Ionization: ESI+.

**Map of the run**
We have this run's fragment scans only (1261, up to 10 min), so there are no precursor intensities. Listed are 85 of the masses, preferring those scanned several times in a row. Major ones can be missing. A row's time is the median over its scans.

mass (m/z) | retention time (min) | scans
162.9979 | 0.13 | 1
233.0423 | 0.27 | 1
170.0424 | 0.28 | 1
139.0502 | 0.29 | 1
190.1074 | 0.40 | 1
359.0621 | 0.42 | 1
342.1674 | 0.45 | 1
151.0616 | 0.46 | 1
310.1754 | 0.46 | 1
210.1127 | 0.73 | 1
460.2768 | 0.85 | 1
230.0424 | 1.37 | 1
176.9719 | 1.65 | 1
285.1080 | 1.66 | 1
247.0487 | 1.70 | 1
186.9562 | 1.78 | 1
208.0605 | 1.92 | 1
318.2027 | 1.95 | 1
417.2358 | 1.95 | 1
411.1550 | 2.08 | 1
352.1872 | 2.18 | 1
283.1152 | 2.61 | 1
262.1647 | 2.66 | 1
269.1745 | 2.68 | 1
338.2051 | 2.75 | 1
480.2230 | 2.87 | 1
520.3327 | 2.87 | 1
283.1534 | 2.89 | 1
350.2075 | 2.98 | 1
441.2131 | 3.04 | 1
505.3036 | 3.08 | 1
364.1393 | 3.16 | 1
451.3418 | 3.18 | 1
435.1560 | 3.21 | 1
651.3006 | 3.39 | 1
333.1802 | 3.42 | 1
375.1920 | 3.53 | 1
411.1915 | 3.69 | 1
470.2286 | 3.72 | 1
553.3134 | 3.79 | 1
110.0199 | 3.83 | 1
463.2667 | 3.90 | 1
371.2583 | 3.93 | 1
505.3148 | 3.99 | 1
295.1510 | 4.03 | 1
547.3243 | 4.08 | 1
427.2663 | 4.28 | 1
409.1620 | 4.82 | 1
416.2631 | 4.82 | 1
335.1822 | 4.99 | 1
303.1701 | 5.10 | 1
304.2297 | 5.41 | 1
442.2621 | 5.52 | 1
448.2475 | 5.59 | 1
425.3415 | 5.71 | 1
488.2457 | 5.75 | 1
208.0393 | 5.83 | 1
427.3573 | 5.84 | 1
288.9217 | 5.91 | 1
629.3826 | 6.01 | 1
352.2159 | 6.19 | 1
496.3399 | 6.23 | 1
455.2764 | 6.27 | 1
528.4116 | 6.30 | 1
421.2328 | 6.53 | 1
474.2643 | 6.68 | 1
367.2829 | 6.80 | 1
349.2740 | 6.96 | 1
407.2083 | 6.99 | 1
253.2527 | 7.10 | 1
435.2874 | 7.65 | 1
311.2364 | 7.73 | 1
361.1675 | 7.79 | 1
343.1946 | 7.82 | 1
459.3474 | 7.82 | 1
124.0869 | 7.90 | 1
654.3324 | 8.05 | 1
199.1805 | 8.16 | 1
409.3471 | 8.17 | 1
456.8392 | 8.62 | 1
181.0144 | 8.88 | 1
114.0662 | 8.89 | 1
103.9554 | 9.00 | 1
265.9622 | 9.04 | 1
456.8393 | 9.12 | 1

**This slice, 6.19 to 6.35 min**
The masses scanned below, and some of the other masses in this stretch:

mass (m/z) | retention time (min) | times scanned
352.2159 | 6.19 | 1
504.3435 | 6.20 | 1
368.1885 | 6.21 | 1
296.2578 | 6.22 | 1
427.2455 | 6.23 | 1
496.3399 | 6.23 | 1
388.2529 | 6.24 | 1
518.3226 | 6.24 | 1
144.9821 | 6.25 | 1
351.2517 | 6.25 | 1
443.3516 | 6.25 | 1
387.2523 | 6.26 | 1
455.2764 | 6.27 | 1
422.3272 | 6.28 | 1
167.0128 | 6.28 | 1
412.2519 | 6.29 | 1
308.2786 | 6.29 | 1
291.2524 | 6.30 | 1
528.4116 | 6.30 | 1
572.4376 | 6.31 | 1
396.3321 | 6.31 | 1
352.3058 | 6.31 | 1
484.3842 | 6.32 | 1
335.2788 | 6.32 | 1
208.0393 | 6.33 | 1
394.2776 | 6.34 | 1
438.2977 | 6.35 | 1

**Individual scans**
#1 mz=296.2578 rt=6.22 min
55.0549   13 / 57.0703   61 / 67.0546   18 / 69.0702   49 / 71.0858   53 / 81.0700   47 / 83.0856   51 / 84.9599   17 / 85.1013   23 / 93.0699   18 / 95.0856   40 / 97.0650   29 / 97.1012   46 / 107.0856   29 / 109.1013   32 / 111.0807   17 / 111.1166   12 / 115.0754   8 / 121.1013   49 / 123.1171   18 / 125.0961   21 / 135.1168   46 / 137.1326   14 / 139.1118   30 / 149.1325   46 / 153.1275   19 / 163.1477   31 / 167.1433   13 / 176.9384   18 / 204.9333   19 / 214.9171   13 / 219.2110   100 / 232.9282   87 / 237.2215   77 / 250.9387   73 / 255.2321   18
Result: Tentative composition C18H34NO2+.
Annotated peaks:
55.0549 = C4H7+
57.0703 = C4H9+
67.0546 = C5H7+
69.0702 = C5H9+
71.0858 = C5H11+
81.0700 = C6H9+
83.0856 = C6H11+
85.1013 = C6H13+
93.0699 = C7H9+
95.0856 = C7H11+
97.0650 = C6H9O+
97.1012 = C7H13+
107.0856 = C8H11+
109.1013 = C8H13+
111.0807 = C7H11O+
111.1166 = C8H15+
115.0754 = C6H11O2+
121.1013 = C9H13+
123.1171 = C9H15+
125.0961 = C8H13O+
135.1168 = C10H15+
137.1326 = C10H17+
139.1118 = C9H15O+
149.1325 = C11H17+
153.1275 = C10H17O+
163.1477 = C12H19+
167.1433 = C11H19O+
219.2110 = C16H27+ (loss of C2H7NO2)
237.2215 = C16H29O+ (loss of C2H5NO)
255.2321 = C16H31O2+ (loss of C2H3N)

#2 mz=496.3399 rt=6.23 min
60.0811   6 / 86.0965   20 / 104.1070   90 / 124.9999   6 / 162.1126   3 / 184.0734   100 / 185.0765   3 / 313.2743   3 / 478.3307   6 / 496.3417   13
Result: [M+H]+ of LPC 16:0, C24H50NO7P (rule-based lipid annotation).
Annotated peaks:
60.0811 = C3H10N+
86.0965 = C5H12N+
104.1070 = C5H14NO+
124.9999 = C2H6O4P+
184.0734 = C5H15NO4P+
478.3307 = C24H49NO6P+ (loss of H2O)
496.3417 = C24H51NO7P+ precursor

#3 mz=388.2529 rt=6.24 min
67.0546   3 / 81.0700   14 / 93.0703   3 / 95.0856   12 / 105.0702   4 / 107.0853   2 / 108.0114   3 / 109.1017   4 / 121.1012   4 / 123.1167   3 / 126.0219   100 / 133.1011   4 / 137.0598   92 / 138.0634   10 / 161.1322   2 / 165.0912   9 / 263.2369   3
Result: Tentatively the lipid FA 18:2 amide of taurine (C20H37NO4S, [M+H]+). This scan alone may not settle the call.
Annotated peaks:
81.0700 = C6H9+
95.0856 = C7H11+
105.0702 = C8H9+
109.1017 = C8H13+
121.1012 = C9H13+
126.0219 = C2H8NO3S+
137.0598 = C8H9O2+
165.0912 = C10H13O2+

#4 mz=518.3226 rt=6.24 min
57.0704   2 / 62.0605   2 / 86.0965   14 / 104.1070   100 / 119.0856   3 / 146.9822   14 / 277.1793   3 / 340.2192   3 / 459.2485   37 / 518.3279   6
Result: Appears at about the same time as scan 2, and the two masses fit one molecule, C24H50NO7P, as [M+H]+ there and [M+Na]+ here. Lipid LPC 16:0 (C24H50NO7P, [M+Na]+), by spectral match.
Annotated peaks:
57.0704 = C4H9+
86.0965 = C5H12N+
104.1070 = C5H14NO+
146.9822 = C2H5NaO4P+
459.2485 = C21H41NaO7P+ (loss of C3H9N)
518.3279 = C24H50NNaO7P+ precursor

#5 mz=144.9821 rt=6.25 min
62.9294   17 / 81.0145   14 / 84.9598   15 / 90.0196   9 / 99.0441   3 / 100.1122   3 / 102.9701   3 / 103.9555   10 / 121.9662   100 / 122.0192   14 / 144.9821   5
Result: Reads as inorganic or metal-containing ion.

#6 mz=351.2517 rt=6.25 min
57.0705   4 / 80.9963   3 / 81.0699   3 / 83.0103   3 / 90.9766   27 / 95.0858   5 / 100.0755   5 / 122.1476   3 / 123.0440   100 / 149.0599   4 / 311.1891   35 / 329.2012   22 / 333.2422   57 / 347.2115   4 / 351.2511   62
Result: Mass differences fit H2O to 333.2422. Low-mass fragments fit 123.0440 C7H7O2+, 95.0858 C7H11+.

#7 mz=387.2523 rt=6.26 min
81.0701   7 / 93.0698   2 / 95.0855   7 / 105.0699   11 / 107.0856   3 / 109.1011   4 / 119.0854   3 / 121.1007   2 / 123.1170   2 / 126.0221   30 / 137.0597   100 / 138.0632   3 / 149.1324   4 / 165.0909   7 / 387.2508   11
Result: Tentative composition C24H35O4+.
Annotated peaks:
81.0701 = C6H9+
95.0855 = C7H11+
105.0699 = C8H9+
137.0597 = C8H9O2+
165.0909 = C10H13O2+
387.2508 = C24H35O4+ precursor
Structure candidates for C24H34O4 [M+H]+, most likely first:
CC(=O)OC(CC=C(C)C)C(C)=CCCC(C)=CCc1c(O)cc(C)cc1O, p=0.11
CC(=CCCC1(C)CCc2cc(O)cc(C)c2O1)CCC=C(C)CCC(=O)O, p=0.06
COc1ccc(OC(C)=O)c2c1CC1(C)C(C)CCC3C(C)(C)CCCC31O2, p=0.04
something else, p=0.79

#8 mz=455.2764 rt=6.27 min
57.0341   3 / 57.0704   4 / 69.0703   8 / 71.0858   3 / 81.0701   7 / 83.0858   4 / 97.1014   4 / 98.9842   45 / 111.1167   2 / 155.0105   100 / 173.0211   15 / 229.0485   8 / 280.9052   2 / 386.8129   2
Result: Tentatively the lipid LPG O-15:1 (C21H43O8P, [M+H]+).
Annotated peaks:
57.0704 = C4H9+
69.0703 = C5H9+
81.0701 = C6H9+
97.1014 = C7H13+
98.9842 = H4O4P+
155.0105 = C3H8O5P+
173.0211 = C3H10O6P+

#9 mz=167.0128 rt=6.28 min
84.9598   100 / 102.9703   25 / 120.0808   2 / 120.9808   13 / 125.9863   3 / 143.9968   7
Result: Reads as inorganic or metal-containing ion.

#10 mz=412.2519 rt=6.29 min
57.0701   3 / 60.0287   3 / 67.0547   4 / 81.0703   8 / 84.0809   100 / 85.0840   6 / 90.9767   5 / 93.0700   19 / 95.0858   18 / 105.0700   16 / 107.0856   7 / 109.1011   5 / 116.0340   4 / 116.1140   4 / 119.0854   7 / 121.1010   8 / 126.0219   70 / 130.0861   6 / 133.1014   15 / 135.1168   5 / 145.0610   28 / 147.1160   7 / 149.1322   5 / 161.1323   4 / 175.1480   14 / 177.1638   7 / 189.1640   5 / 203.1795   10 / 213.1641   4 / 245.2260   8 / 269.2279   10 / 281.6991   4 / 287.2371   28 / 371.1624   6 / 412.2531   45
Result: Tentative composition C22H38NO4S+. This scan alone may not settle the call.
Annotated peaks:
67.0547 = C5H7+
81.0703 = C6H9+
84.0809 = C5H10N+
93.0700 = C7H9+
95.0858 = C7H11+
105.0700 = C8H9+
107.0856 = C8H11+
109.1011 = C8H13+
116.0340 = C4H6NO3+
119.0854 = C9H11+
121.1010 = C9H13+
126.0219 = C2H8NO3S+
130.0861 = C6H12NO2+
133.1014 = C10H13+
135.1168 = C10H15+
147.1160 = C11H15+
149.1322 = C11H17+
161.1323 = C12H17+
175.1480 = C13H19+
177.1638 = C13H21+
189.1640 = C14H21+
203.1795 = C15H23+
213.1641 = C16H21+
245.2260 = C18H29+
269.2279 = C20H29+
287.2371 = C20H31O+
412.2531 = C22H38NO4S+ precursor

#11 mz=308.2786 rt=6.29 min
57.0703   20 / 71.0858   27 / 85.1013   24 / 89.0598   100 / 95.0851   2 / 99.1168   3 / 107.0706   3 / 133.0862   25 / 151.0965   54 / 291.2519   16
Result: Ion C16H38NO4+, likely [M+NH4]+ of C16H34O4; structure open.
Annotated peaks:
57.0703 = C4H9+
71.0858 = C5H11+
85.1013 = C6H13+
151.0965 = C6H15O4+
291.2519 = C16H35O4+ (loss of NH3)
Structure candidates for C16H34O4 [M+NH4]+, most likely first:
2-[2-(2-decoxyethoxy)ethoxy]ethanol, CCCCCCCCCCOCCOCCOCCO, p=0.49
2-[2-[2-(8-methylnonoxy)ethoxy]ethoxy]ethanol, CC(C)CCCCCCCOCCOCCOCCO, p=0.14
2-[2-[2-(3-methylnonoxy)ethoxy]ethoxy]ethanol, CCCCCCC(C)CCOCCOCCOCCO, p=0.06
2-[2-[2-(7-methylnonoxy)ethoxy]ethoxy]ethanol, CCC(C)CCCCCCOCCOCCOCCO, p=0.04
something else, p=0.27

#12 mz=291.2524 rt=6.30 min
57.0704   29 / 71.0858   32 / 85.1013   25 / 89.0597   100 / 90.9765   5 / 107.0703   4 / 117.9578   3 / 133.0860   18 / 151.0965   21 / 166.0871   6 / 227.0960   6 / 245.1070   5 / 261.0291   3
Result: Elutes with scan 11, and the two masses fit one molecule, C16H34O4, as [M+NH4]+ there and [M+H]+ here. [M+H]+ of C16H34O4; probably 2-[2-(2-decoxyethoxy)ethoxy]ethanol, CCCCCCCCCCOCCOCCOCCO or a near isomer.
Annotated peaks:
57.0704 = C4H9+
71.0858 = C5H11+
85.1013 = C6H13+
151.0965 = C6H15O4+

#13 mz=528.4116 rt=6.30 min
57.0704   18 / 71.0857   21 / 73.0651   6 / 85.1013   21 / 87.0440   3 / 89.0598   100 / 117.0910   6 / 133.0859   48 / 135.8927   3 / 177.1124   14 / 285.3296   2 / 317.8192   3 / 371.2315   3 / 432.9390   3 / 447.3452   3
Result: [M+NH4]+ of C26H54O9; probably CCCCCCCCCCOCCOCCOCCOCCOCCOCCOCCOCCO or a near isomer. Likely class: Organooxygen compounds.
Annotated peaks:
57.0704 = C4H9+
71.0857 = C5H11+
73.0651 = C4H9O+
85.1013 = C6H13+
89.0598 = C4H9O2+
117.0910 = C6H13O2+
133.0859 = C6H13O3+
177.1124 = C8H17O4+

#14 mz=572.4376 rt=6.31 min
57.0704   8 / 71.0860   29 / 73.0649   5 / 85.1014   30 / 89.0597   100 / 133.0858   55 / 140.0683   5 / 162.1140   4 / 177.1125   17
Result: Tentatively CCCCCCCCCCOCCOCCOCCOCCOCCOCCOCCOCCOCCO or a related isomer (C28H58O10, [M+NH4]+). Likely class: Organooxygen compounds.
Annotated peaks:
57.0704 = C4H9+
71.0860 = C5H11+
73.0649 = C4H9O+
85.1014 = C6H13+
89.0597 = C4H9O2+
133.0858 = C6H13O3+
177.1125 = C8H17O4+

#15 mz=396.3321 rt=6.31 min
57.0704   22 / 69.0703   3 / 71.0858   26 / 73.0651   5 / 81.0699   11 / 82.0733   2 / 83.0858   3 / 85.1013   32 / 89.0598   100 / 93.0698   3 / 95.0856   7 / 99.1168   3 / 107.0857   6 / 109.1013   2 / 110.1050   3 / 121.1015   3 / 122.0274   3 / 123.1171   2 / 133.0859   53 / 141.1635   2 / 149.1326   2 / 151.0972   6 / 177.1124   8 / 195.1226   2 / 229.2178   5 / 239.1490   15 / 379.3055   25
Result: Tentatively 2-[2-[2-[2-(2-decoxyethoxy)ethoxy]ethoxy]ethoxy]ethanol, CCCCCCCCCCOCCOCCOCCOCCOCCO or a related isomer (C20H42O6, [M+NH4]+). Likely class: Organooxygen compounds.
Annotated peaks:
57.0704 = C4H9+
71.0858 = C5H11+
73.0651 = C4H9O+
81.0699 = C6H9+
85.1013 = C6H13+
89.0598 = C4H9O2+
95.0856 = C7H11+
107.0857 = C8H11+
133.0859 = C6H13O3+
151.0972 = C6H15O4+
177.1124 = C8H17O4+
239.1490 = C10H23O6+
379.3055 = C20H43O6+ (loss of NH3)

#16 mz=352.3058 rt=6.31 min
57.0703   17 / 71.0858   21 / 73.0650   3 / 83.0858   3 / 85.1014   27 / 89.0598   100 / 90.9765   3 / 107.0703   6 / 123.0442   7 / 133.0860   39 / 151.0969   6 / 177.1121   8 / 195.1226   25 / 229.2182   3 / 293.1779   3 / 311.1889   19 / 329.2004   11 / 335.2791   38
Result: Ion C18H42NO5+, likely [M+NH4]+ of C18H38O5; structure open.
Annotated peaks:
57.0703 = C4H9+
71.0858 = C5H11+
85.1014 = C6H13+
107.0703 = C4H11O3+
151.0969 = C6H15O4+
195.1226 = C8H19O5+
335.2791 = C18H39O5+ (loss of NH3)
Structure candidates for C18H38O5 [M+NH4]+, most likely first:
2-[2-[2-(2-decoxyethoxy)ethoxy]ethoxy]ethanol, CCCCCCCCCCOCCOCCOCCOCCO, p=0.37
2-[2-[2-[2-(8-methylnonoxy)ethoxy]ethoxy]ethoxy]ethanol, CC(C)CCCCCCCOCCOCCOCCOCCO, p=0.05
something else, p=0.58

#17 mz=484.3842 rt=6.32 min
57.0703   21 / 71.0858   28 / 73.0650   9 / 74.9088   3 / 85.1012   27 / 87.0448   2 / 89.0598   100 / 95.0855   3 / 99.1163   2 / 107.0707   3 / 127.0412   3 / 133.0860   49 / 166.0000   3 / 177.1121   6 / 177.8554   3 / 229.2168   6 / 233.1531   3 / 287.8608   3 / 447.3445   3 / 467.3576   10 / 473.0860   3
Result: Tentatively CCCCCCCCCCOCCOCCOCCOCCOCCOCCOCCO or a related isomer (C24H50O8, [M+NH4]+).
Annotated peaks:
57.0703 = C4H9+
71.0858 = C5H11+
73.0650 = C4H9O+
85.1012 = C6H13+
89.0598 = C4H9O2+
133.0860 = C6H13O3+
177.1121 = C8H17O4+
229.2168 = C14H29O2+
467.3576 = C24H51O8+ (loss of NH3)

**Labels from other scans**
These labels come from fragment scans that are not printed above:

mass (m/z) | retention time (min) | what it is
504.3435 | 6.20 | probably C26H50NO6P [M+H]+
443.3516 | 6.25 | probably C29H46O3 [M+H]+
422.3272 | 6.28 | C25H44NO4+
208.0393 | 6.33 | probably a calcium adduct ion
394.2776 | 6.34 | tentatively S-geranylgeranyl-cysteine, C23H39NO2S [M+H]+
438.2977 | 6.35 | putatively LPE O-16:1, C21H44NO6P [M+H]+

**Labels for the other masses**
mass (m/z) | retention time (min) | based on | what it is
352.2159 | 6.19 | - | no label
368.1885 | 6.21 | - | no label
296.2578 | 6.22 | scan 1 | tentatively C18H34NO2+
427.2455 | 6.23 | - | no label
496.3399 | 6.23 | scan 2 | LPC 16:0, C24H50NO7P [M+H]+
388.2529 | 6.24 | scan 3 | tentatively FA 18:2 amide of taurine, C20H37NO4S [M+H]+
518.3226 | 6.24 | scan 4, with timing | probably [M+Na]+ of the molecule that gives 496.3399 (LPC 16:0)
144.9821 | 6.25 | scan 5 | probably an inorganic or metal-containing ion
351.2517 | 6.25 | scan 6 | no label
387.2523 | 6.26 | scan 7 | tentatively C24H35O4+
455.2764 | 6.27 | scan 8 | tentatively LPG O-15:1, C21H43O8P [M+H]+
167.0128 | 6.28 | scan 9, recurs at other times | probably an inorganic or metal-containing ion (perhaps background, or a peak's tail)
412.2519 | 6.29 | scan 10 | tentatively C22H38NO4S+
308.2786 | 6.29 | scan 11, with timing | probably [M+NH4]+ of the molecule that gives 291.2524 (likely 2-[2-(2-decoxyethoxy)ethoxy]ethanol or an isomer), usually a lab contaminant
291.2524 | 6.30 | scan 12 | likely 2-[2-(2-decoxyethoxy)ethoxy]ethanol or an isomer, C16H34O4 [M+H]+, usually a lab contaminant
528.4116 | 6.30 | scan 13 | likely CCCCCCCCCCOCCOCCOCCOCCOCCOCCOCCOCCO or an isomer, C26H54O9 [M+NH4]+, usually a lab contaminant
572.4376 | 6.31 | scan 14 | tentatively CCCCCCCCCCOCCOCCOCCOCCOCCOCCOCCOCCOCCO or an isomer, C28H58O10 [M+NH4]+, usually a lab contaminant
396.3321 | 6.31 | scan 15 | tentatively 2-[2-[2-[2-(2-decoxyethoxy)ethoxy]ethoxy]ethoxy]ethanol or an isomer, C20H42O6 [M+NH4]+, usually a lab contaminant
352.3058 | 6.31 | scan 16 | probably C18H38O5 [M+NH4]+
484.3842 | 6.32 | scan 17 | tentatively CCCCCCCCCCOCCOCCOCCOCCOCCOCCOCCO or an isomer, C24H50O8 [M+NH4]+, usually a lab contaminant
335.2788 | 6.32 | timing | probably [M+H]+ of the molecule that gives 352.3058 (C18H38O5)

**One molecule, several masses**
- At 6.23 min, 2 masses probably come from one molecule, LPC 16:0 (C24H50NO7P): 496.3399 [M+H]+ and 518.3226 [M+Na]+.
- At 6.30 min, 2 masses probably come from one molecule, likely 2-[2-(2-decoxyethoxy)ethoxy]ethanol or an isomer (C16H34O4), usually a lab contaminant: 291.2524 [M+H]+ and 308.2786 [M+NH4]+.
- At 6.31 min, 2 masses probably come from one molecule, C18H38O5: 352.3058 [M+NH4]+ and 335.2788 [M+H]+.